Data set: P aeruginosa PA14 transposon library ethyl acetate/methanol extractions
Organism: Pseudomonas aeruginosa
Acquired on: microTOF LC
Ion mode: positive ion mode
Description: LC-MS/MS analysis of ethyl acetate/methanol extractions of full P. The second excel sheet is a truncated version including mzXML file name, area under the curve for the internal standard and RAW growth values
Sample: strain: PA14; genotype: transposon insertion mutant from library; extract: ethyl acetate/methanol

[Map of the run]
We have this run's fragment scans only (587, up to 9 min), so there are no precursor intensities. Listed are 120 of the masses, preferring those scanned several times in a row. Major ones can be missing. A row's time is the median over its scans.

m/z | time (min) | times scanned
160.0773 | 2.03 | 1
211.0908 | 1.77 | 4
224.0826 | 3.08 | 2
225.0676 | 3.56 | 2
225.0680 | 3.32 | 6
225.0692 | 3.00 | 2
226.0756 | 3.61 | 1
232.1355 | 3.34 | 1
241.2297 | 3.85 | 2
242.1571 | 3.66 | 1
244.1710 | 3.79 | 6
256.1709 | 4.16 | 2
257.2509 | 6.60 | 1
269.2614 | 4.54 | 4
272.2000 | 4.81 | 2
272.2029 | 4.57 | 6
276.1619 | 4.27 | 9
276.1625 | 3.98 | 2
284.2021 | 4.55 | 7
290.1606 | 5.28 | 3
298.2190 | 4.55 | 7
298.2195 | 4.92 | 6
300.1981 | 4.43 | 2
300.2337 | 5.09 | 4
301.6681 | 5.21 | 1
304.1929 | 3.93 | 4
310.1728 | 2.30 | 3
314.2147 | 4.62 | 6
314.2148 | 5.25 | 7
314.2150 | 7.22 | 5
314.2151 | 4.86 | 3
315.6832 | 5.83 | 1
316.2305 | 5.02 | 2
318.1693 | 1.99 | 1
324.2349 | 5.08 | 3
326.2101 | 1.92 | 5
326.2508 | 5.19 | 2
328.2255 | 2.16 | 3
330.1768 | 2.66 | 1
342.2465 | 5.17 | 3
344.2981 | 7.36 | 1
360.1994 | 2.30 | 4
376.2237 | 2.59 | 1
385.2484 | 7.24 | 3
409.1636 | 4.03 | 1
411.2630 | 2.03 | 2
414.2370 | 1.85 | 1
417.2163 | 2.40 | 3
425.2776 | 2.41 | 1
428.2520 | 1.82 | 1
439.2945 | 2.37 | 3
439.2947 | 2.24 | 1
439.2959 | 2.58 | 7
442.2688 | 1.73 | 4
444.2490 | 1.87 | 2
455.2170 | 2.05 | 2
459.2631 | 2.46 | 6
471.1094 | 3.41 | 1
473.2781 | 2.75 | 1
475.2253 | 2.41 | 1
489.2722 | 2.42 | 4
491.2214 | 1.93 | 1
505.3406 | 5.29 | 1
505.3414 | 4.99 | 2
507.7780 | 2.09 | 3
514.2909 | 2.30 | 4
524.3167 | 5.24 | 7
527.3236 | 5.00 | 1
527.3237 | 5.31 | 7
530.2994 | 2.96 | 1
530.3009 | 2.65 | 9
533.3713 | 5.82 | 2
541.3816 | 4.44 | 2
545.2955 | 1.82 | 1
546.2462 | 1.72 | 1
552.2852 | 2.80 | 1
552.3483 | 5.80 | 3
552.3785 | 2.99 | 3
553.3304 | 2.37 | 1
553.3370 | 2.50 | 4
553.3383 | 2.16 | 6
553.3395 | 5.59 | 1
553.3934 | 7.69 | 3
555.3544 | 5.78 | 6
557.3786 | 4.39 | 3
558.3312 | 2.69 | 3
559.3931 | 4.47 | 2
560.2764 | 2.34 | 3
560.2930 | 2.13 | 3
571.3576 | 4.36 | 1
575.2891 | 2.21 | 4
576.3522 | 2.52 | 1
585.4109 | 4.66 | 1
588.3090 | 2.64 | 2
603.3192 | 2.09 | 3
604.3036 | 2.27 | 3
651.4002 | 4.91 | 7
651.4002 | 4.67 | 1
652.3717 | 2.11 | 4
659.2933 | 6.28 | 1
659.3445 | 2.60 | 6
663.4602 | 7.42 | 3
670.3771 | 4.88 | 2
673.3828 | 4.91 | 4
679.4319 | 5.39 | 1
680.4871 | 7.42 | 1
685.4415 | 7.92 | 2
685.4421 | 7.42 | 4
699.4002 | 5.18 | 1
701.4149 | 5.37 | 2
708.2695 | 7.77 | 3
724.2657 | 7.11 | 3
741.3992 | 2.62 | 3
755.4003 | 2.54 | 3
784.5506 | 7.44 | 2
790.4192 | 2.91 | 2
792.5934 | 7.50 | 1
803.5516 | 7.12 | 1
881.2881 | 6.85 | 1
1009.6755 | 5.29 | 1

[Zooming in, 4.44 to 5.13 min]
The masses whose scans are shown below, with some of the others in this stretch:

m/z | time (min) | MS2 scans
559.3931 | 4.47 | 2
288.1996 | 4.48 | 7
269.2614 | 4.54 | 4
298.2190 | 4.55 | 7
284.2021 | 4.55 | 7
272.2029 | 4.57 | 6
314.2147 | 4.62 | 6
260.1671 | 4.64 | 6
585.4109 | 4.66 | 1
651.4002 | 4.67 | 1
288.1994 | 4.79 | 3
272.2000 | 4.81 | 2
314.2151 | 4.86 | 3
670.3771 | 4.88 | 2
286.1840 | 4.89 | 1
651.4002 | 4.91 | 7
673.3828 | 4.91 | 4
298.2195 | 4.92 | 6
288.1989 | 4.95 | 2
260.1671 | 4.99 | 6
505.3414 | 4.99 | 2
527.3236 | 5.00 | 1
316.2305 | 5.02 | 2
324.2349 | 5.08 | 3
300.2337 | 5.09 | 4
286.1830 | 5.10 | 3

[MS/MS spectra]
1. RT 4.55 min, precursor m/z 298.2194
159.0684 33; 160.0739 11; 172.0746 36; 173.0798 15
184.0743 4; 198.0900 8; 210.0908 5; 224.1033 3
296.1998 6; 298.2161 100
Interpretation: Ion C20H28NO+, likely [M+H]+ of C20H27NO; structure open. Estimated probability 0.79. Likely class: Quinolines and derivatives. A better scan would help confirm this.
Candidates for C20H27NO [M+H]+, with the chance of each:
2-[(Z)-undec-4-enyl]-1H-quinolin-4-one, CCCCCCC=CCCCc1cc(=O)c2ccccc2[nH]1: 0.26
other: 0.74
Annotated peaks:
298.2161: C20H28NO+ (precursor)
198.0900: C13H12NO+
172.0746: C11H10NO+

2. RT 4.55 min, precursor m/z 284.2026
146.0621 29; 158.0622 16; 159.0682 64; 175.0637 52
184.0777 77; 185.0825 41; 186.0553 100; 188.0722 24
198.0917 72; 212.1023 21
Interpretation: Ion formula probably C19H26NO+. A better scan would help confirm this.

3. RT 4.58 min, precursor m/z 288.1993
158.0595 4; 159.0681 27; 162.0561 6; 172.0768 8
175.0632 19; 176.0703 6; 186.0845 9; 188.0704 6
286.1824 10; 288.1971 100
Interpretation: Ion formula probably C18H26NO2+. A better scan would help confirm this. Estimated probability 0.52.
Annotated peaks:
288.1971: C18H26NO2+ (precursor)
188.0704: C11H10NO2+
176.0703: C10H10NO2+
172.0768: C11H10NO+
162.0561: C9H8NO2+
158.0595: C10H8NO+

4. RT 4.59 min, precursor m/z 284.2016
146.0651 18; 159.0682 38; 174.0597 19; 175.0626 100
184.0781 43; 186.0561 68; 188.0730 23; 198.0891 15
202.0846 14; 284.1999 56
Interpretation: Ion formula probably C19H26NO+. A better scan would help confirm this. Some main peaks are unassigned, so the spectrum may be mixed.

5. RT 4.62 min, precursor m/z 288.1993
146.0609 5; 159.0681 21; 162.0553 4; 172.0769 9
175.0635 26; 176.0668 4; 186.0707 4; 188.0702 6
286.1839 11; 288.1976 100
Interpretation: Ion formula probably C18H26NO2+. A better scan would help confirm this. Estimated probability 0.74.
Annotated peaks:
288.1976: C18H26NO2+ (precursor)
188.0702: C11H10NO2+
172.0769: C11H10NO+
162.0553: C9H8NO2+
146.0609: C9H8NO+

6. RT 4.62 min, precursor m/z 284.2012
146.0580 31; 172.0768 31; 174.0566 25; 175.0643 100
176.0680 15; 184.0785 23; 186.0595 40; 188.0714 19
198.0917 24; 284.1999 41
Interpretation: Reads as calcium adduct ion (CaC13H30N3O+). Estimated probability 0.91.

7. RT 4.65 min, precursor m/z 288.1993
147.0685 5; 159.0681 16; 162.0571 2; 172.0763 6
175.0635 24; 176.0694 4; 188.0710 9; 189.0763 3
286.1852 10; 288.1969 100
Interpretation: Ion formula probably C18H26NO2+. A better scan would help confirm this. Estimated probability 0.56.
Annotated peaks:
288.1969: C18H26NO2+ (precursor)
188.0710: C11H10NO2+
172.0763: C11H10NO+

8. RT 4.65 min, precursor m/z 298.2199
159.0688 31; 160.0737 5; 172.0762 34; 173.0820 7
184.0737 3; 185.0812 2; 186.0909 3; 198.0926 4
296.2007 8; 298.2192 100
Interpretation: [M+H]+ of C20H27NO; a weak lead is CCCCCCCCC=CCc1cc(=O)c2ccccc2[nH]1 or something close to it. Estimated probability 0.52. Likely class: Quinolines and derivatives.
Annotated peaks:
298.2192: C20H28NO+ (precursor)
198.0926: C13H12NO+
186.0909: C12H12NO+
172.0762: C11H10NO+

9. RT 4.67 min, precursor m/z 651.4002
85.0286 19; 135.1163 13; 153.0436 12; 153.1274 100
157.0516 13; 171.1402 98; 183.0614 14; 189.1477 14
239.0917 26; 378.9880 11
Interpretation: Ion formula probably C32H59O13+.

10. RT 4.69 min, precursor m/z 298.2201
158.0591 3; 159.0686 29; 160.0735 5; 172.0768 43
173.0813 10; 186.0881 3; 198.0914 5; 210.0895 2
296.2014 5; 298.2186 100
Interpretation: [M+H]+ of C20H27NO; a weak lead is CCCCCCCCC=CCc1cc(=O)c2ccccc2[nH]1 or something close to it. Estimated probability 0.52. Likely class: Quinolines and derivatives.
Annotated peaks:
298.2186: C20H28NO+ (precursor)
198.0914: C13H12NO+
172.0768: C11H10NO+
158.0591: C10H8NO+

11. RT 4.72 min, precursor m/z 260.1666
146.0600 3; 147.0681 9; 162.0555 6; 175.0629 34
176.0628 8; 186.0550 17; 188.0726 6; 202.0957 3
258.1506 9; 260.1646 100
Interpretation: Reads as calcium adduct ion (CaC15H26N+). Estimated probability 0.58.

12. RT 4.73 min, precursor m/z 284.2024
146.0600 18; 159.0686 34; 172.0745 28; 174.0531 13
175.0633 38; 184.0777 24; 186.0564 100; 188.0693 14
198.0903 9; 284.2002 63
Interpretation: Ion formula probably C19H26NO+. A better scan would help confirm this.

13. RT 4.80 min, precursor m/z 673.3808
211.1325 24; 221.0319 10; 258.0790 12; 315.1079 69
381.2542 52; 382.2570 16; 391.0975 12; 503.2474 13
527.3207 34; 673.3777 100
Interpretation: Ion formula probably C32H58NaO13+. A better scan would help confirm this. Estimated probability 0.68.
Candidates for C32H58O13 [M+Na]+, with the chance of each:
Rha-Rha-C10-C10, CCCCCCCC(CC(=O)O)OC(=O)CC(CCCCCCC)OC1OC(C)C(O)C(O)C1OC1OC(C)C(O)C(O)C1O: 0.24
CCCCCC(C)C(CC(=O)O)OC(=O)CC(OC1OC(C)C(O)C(O)C1OC1OC(C)C(O)C(O)C1O)C(C)CCCCC: 0.06
CCCCCCCC(CC(=O)O)OC(=O)CC(CCCCCCC)OC1OC(C)C(O)C(OC2OC(C)C(O)C(O)C2O)C1O: 0.06
other: 0.64

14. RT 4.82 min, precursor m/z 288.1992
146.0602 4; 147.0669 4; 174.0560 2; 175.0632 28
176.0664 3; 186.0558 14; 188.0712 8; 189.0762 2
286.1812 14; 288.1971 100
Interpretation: Reads as calcium adduct ion (CaC17H30N+). Estimated probability 0.56.

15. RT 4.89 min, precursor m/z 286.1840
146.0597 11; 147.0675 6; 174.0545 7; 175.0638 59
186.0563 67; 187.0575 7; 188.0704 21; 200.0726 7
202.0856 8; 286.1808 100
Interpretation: Reads as calcium adduct ion (CaC15H29NNa+). Estimated probability 0.79.

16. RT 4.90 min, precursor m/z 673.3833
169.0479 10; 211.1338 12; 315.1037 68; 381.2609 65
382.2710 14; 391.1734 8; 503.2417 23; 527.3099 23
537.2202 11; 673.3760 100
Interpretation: Ion formula probably C32H58NaO13+. A better scan would help confirm this. Estimated probability 0.74.
Candidates for C32H58O13 [M+Na]+, with the chance of each:
Rha-Rha-C10-C10, CCCCCCCC(CC(=O)O)OC(=O)CC(CCCCCCC)OC1OC(C)C(O)C(O)C1OC1OC(C)C(O)C(O)C1O: 0.24
CCCCCCCC(CC(=O)O)OC(=O)CC(CCCCCCC)OC1OC(C)C(O)C(OC2OC(C)C(O)C(O)C2O)C1O: 0.07
CCCCCC(C)C(CC(=O)O)OC(=O)CC(OC1OC(C)C(O)C(O)C1OC1OC(C)C(O)C(O)C1O)C(C)CCCCC: 0.04
other: 0.65
Annotated peaks:
673.3760: C32H58NaO13+ (precursor)
527.3099: C24H47O12+
503.2417: C22H40NaO11+
211.1338: C12H19O3+

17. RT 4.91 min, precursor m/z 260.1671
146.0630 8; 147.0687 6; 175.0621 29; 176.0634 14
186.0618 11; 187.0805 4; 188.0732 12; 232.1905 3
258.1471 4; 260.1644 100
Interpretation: Ion formula probably C16H22NO2+. A better scan would help confirm this.

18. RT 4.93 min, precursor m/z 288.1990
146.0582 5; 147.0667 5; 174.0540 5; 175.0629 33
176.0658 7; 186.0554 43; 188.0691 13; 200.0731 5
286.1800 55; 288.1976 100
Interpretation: Reads as calcium adduct ion (CaC17H30N+). Estimated probability 0.56.

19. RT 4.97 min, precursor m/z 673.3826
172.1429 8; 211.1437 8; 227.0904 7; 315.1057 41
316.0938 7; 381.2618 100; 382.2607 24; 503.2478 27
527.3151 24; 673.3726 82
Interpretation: [M+Na]+ of C32H58O13; a weak lead is Rha-Rha-C10-C10, CCCCCCCC(CC(=O)O)OC(=O)CC(CCCCCCC)OC1OC(C)C(O)C(O)C1OC1OC(C)C(O)C(O)C1O or something close to it. Estimated probability 0.61. Likely class: Fatty Acyls.
Annotated peaks:
673.3726: C32H58NaO13+ (precursor)
527.3151: C26H48NaO9+

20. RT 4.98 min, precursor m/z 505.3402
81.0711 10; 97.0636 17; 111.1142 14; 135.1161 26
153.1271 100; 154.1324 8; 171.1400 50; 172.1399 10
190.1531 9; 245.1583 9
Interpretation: [M+H]+ of C26H48O9; a weak lead is Rha-C10-C10, CCCCCCCC(CC(=O)O)OC(=O)CC(CCCCCCC)OC1OC(C)C(O)C(O)C1O or something close to it. A better scan would help confirm this. Estimated probability 0.51.
Candidates for C26H48O9 [M+H]+, with the chance of each:
Rha-C10-C10, CCCCCCCC(CC(=O)O)OC(=O)CC(CCCCCCC)OC1OC(C)C(O)C(O)C1O: 0.34
CCCCCCCCCCCC(CC(=O)O)OC(=O)CC(CCC)OC1OC(C)C(O)C(O)C1O: 0.03
other: 0.63
Annotated peaks:
171.1400: C10H19O2+
153.1271: C10H17O+
135.1161: C10H15+
97.0636: C6H9O+
81.0711: C6H9+

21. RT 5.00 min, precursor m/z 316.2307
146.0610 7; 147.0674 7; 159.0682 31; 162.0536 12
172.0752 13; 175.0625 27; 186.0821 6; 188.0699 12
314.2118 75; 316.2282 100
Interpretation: Ion C20H30NO2+, likely [M+H]+ of C20H29NO2; structure open. Estimated probability 0.97. Likely class: Quinolines and derivatives.
Candidates for C20H29NO2 [M+H]+, with the chance of each:
1-hydroxy-2-undecylquinolin-4-one, CCCCCCCCCCCc1cc(=O)c2ccccc2n1O: 0.46
3-hydroxy-2-undecyl-1H-quinolin-4-one, CCCCCCCCCCCc1[nH]c2ccccc2c(=O)c1O: 0.06
2-decyl-1-hydroxy-3-methylquinolin-4-one, CCCCCCCCCCc1c(C)c(=O)c2ccccc2n1O: 0.04
other: 0.44
Annotated peaks:
316.2282: C20H30NO2+ (precursor)
188.0699: C11H10NO2+
172.0752: C11H10NO+
162.0536: C9H8NO2+
146.0610: C9H8NO+

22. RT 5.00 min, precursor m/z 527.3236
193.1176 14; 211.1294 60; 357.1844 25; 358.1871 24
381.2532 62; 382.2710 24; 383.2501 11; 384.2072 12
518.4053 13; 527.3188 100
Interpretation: Appears at about the same time as scan 20, and the two masses fit one molecule, C26H48O9, as [M+H]+ there and [M+Na]+ here. The ion is then C26H48NaO9+.
Annotated peaks:
527.3188: C26H48NaO9+ (precursor)
357.1844: C16H30NaO7+
211.1294: C10H20NaO3+
193.1176: C10H18NaO2+

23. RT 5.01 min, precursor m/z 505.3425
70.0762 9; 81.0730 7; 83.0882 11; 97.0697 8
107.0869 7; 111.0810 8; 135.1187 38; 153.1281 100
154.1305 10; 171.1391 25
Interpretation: [M+H]+ of C26H48O9; probably Rha-C10-C10, CCCCCCCC(CC(=O)O)OC(=O)CC(CCCCCCC)OC1OC(C)C(O)C(O)C1O or a near isomer. Estimated probability 0.77. Likely class: Fatty Acyls.
Annotated peaks:
171.1391: C10H19O2+
153.1281: C10H17O+
111.0810: C7H11O+
107.0869: C8H11+

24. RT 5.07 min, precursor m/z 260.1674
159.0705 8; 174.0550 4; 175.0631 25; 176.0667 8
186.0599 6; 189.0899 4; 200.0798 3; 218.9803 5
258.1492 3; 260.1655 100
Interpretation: Reads as calcium adduct ion (CaC15H26N+). Estimated probability 0.68.

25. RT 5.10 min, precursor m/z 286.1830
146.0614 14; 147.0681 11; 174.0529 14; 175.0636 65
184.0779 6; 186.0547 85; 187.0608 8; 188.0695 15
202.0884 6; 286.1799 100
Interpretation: Reads as calcium adduct ion (CaC15H29NNa+). Estimated probability 0.79.

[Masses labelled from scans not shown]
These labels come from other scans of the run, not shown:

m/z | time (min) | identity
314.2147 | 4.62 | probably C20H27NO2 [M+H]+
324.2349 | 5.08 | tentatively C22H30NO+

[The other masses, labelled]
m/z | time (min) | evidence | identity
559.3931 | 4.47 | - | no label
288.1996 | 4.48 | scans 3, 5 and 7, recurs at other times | tentatively C18H26NO2+ (perhaps background, or a peak's tail)
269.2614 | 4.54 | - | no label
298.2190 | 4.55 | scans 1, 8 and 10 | tentatively CCCCCCCCC=CCc1cc(=O)c2ccccc2[nH]1 or an isomer, C20H27NO [M+H]+
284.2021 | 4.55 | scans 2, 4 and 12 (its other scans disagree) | tentatively C19H26NO+
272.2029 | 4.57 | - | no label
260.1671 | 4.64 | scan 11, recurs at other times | probably a calcium adduct ion (perhaps background, or a peak's tail)
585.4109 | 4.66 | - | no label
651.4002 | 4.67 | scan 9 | tentatively C32H59O13+
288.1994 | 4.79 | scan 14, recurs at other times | probably a calcium adduct ion (perhaps background, or a peak's tail)
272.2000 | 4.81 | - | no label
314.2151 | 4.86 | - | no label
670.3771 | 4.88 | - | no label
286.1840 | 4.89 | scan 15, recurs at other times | probably a calcium adduct ion (perhaps background, or a peak's tail)
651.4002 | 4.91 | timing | probably [M+H]+ of the molecule that gives 673.3828 (tentatively Rha-Rha-C10-C10 or an isomer)
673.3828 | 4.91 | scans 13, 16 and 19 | tentatively Rha-Rha-C10-C10 or an isomer, C32H58O13 [M+Na]+
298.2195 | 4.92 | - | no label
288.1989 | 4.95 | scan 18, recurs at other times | probably a calcium adduct ion (perhaps background, or a peak's tail)
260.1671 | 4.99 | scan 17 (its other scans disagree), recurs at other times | tentatively C16H22NO2+ (perhaps background, or a peak's tail)
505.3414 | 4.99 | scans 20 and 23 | likely Rha-C10-C10 or an isomer, C26H48O9 [M+H]+
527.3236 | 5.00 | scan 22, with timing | probably [M+Na]+ of the molecule that gives 505.3414 (likely Rha-C10-C10 or an isomer)
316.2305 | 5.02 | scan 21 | probably C20H29NO2 [M+H]+
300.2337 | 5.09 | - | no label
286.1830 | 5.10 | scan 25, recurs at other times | probably a calcium adduct ion (perhaps background, or a peak's tail)

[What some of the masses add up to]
- At 4.91 min, 2 masses probably come from one molecule, tentatively Rha-Rha-C10-C10 or an isomer (C32H58O13): 673.3828 [M+Na]+ and 651.4002 [M+H]+.
- At 4.99 min, 2 masses probably come from one molecule, likely Rha-C10-C10 or an isomer (C26H48O9): 505.3414 [M+H]+ and 527.3236 [M+Na]+.